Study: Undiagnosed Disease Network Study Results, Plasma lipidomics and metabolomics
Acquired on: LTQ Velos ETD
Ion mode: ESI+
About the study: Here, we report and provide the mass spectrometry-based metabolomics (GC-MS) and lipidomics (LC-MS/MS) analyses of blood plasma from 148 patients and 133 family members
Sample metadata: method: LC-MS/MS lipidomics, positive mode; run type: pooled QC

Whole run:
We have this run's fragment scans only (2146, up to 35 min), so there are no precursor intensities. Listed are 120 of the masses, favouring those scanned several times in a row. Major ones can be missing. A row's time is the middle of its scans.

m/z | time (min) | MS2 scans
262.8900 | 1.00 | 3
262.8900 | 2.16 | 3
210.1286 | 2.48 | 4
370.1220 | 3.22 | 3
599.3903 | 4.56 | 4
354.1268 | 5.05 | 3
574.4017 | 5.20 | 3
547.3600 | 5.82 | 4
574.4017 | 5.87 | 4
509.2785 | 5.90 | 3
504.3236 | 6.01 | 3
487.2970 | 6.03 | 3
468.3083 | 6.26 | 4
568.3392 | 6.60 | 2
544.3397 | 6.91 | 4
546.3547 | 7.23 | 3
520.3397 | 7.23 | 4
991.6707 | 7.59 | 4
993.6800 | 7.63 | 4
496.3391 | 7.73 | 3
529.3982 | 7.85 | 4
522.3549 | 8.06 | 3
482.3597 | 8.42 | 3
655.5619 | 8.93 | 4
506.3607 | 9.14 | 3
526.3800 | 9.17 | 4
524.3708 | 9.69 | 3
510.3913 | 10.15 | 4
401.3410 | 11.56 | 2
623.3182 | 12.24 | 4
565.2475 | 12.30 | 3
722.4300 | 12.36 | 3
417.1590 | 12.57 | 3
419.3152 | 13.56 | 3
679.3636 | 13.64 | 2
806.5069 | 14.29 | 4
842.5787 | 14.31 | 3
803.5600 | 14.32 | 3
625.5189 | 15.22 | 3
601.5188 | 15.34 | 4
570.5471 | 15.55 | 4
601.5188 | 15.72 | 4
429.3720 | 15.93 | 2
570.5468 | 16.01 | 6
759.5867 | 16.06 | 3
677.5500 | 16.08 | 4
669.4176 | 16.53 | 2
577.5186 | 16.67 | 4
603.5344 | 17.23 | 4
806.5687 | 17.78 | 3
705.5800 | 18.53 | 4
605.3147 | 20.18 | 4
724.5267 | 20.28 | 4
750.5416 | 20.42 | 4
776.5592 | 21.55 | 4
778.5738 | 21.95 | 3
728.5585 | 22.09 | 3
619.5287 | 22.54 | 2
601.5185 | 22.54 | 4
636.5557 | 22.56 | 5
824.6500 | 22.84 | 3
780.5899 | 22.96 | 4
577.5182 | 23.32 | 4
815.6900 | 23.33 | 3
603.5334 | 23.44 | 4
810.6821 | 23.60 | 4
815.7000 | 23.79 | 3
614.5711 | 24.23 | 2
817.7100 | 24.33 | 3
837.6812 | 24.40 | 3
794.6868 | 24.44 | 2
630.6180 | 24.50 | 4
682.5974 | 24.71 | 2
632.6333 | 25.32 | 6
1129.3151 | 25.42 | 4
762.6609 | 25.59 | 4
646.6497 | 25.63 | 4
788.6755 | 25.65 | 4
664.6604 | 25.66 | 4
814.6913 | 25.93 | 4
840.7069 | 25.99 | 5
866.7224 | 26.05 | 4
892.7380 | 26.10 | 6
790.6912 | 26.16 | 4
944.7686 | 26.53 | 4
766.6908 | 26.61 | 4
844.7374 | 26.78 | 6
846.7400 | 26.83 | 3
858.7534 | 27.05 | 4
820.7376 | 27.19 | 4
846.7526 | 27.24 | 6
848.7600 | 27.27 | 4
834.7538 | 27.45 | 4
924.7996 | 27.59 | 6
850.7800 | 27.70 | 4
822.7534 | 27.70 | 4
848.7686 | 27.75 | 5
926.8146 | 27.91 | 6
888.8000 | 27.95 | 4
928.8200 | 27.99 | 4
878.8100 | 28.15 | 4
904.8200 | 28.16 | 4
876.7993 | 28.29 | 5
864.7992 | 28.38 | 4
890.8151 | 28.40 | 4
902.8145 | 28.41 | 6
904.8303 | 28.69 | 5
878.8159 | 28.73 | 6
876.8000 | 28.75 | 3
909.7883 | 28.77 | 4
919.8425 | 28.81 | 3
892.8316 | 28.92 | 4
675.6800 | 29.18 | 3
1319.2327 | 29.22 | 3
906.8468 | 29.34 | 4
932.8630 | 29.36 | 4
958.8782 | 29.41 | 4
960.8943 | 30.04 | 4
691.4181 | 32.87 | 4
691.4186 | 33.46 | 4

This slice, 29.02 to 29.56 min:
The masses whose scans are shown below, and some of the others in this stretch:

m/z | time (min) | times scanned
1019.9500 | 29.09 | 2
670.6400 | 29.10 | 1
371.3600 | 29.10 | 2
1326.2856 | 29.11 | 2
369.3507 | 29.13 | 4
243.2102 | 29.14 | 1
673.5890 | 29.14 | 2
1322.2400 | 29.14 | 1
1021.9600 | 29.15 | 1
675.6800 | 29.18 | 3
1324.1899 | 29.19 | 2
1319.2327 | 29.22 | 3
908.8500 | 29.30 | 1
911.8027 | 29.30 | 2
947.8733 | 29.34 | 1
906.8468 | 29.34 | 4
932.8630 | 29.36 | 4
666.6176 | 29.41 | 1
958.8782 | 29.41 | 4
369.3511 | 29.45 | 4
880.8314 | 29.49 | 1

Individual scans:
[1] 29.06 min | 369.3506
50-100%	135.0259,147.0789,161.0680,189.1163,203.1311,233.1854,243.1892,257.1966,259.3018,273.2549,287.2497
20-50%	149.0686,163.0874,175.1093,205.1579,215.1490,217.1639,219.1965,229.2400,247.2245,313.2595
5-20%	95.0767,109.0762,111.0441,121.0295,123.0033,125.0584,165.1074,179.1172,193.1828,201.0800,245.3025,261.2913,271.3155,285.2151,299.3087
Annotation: The ion is C27H45+. A better scan would help confirm this. Much of the strong signal is not assigned to this ion.

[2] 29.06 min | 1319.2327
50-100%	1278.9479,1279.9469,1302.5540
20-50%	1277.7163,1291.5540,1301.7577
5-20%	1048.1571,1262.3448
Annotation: Tentative composition C90H160NO4+. This ion alone may not settle the call. Much of the strong signal is not assigned to this ion.

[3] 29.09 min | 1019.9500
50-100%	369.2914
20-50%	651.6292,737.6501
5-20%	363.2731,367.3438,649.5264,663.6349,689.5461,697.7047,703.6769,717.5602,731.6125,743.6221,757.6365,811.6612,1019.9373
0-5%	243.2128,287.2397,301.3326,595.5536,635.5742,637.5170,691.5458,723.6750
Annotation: Tentative composition C72H123O2+. A better scan would help confirm this. Much of the strong signal is not assigned to this ion.

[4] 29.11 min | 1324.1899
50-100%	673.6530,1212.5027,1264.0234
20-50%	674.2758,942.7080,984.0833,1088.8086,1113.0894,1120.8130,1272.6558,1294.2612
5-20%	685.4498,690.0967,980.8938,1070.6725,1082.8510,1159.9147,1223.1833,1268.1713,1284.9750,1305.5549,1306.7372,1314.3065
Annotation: Tentative composition C90H156NaO4+. This ion alone may not settle the call. Much of the strong signal is not assigned to this ion.

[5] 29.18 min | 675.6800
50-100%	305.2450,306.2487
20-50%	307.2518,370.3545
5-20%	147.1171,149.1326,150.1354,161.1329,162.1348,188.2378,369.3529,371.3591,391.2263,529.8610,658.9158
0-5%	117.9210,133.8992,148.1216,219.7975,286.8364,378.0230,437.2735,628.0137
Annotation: Low-mass fragments fit 161.1329 C12H17+, 149.1326 C11H17+, 147.1171 C11H15+.

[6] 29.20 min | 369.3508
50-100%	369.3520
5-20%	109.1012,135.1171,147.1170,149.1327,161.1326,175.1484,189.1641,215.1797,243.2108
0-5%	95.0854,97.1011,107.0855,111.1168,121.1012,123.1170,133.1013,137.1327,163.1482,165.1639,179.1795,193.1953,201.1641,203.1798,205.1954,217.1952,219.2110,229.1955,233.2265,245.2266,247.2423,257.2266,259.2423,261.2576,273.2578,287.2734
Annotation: The ion is C27H45+.

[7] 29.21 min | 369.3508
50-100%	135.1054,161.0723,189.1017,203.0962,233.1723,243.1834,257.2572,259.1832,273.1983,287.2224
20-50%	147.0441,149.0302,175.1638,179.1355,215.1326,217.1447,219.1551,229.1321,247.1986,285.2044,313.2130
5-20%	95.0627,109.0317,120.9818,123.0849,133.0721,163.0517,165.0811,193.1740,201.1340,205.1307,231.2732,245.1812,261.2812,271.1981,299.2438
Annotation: The ion is C27H45+. A better scan would help confirm this. Much of the strong signal is not assigned to this ion.

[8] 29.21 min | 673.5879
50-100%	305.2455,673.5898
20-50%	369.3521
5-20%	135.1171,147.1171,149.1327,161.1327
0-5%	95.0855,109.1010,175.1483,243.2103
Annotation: Likely formula C45H78O2 ([M+Na]+, ion C45H78NaO2+). Likely class: Steroids and steroid derivatives.

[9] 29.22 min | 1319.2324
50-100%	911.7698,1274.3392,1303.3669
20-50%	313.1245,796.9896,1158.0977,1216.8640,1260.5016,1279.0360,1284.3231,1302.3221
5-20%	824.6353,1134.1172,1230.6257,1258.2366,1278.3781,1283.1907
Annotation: The ion is C90H160NO4+. This ion alone may not settle the call. Much of the strong signal is not assigned to this ion.

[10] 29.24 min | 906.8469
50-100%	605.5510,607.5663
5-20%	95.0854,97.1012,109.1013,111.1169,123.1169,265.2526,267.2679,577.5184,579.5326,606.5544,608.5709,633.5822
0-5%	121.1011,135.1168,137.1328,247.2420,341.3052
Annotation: Lipid: TG 54:1 (C57H108O6, [M+NH4]+). Sum composition; the individual chains are not resolved.

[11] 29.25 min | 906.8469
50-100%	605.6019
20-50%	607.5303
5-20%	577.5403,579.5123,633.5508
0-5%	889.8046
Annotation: Tentative composition C57H112NO6+.

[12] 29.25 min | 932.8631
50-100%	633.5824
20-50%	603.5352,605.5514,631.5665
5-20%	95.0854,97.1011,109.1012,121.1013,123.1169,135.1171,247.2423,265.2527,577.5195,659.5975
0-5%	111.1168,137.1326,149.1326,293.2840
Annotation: [M+NH4]+ of TG 56:2, C59H110O6 (rule-based lipid annotation). Sum composition; the individual chains are not resolved.

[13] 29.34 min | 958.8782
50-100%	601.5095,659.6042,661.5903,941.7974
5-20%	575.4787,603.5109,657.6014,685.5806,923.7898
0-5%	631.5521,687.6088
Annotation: The ion is C61H116NO6+. Likely class: Glycerolipids.

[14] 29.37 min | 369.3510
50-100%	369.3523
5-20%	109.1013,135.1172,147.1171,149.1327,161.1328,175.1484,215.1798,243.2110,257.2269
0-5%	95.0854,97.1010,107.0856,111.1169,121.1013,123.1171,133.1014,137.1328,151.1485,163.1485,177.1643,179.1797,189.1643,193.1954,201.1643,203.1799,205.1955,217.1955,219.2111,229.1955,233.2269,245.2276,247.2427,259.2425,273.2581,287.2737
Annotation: The ion is C27H45+. Likely class: Steroids and steroid derivatives.

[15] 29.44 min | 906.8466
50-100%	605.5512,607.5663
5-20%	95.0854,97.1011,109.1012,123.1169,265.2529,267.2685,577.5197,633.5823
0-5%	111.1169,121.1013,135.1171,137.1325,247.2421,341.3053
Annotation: [M+NH4]+ of TG 54:1, C57H108O6 (rule-based lipid annotation).

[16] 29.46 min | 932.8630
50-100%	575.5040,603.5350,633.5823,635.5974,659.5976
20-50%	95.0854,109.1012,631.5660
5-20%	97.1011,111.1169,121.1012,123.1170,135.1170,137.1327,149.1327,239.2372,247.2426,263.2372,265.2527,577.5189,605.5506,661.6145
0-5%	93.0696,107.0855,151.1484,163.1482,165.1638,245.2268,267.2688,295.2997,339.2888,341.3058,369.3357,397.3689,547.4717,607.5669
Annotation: Lipid: TG 56:2 (C59H110O6, [M+NH4]+). Only the total of carbons and double bonds is known.

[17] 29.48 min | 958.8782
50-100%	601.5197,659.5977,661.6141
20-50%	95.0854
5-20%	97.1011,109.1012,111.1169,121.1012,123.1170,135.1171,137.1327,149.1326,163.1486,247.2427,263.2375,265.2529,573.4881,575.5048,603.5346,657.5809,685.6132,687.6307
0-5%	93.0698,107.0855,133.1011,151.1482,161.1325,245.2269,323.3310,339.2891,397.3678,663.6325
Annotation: Level 3: TG 58:3 | C61H112O6 | [M+NH4]+. Only the total of carbons and double bonds is known.

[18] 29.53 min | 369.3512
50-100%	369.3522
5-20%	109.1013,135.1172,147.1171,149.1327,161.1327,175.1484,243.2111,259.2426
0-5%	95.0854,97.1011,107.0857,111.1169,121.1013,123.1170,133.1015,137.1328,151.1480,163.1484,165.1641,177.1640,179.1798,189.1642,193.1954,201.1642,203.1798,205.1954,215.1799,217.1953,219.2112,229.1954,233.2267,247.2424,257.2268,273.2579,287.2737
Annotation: The ion is C27H45+.

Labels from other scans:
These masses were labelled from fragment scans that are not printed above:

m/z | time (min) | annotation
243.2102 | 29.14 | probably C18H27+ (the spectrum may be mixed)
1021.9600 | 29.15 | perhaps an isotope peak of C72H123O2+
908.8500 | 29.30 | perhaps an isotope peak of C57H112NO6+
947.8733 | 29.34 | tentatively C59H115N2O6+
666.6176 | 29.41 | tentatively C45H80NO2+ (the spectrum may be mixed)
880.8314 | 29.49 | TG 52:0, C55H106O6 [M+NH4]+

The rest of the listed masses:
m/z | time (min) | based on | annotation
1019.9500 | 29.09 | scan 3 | tentatively C72H123O2+ (the spectrum may be mixed)
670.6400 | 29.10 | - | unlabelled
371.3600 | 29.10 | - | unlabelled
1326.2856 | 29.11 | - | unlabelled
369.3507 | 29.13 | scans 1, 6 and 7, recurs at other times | probably C27H45+ (the spectrum may be mixed) (perhaps background, or a peak's tail)
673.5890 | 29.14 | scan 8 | probably C45H78O2 [M+Na]+
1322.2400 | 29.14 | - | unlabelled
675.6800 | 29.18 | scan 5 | unlabelled
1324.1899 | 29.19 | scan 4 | tentatively C90H156NaO4+ (the spectrum may be mixed)
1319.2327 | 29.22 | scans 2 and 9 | tentatively C90H160NO4+ (the spectrum may be mixed)
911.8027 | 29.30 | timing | probably [M+Na]+ of the molecule that gives 906.8468 (TG 54:1)
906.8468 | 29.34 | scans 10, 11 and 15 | TG 54:1, C57H108O6 [M+NH4]+
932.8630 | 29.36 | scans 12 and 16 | TG 56:2, C59H110O6 [M+NH4]+
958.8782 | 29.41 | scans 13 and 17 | TG 58:3, C61H112O6 [M+NH4]+
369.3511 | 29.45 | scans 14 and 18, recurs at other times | C27H45+ (perhaps background, or a peak's tail)

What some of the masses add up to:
- At 29.34 min, 2 masses probably come from one molecule, TG 54:1 (C57H108O6): 906.8468 [M+NH4]+ and 911.8027 [M+Na]+.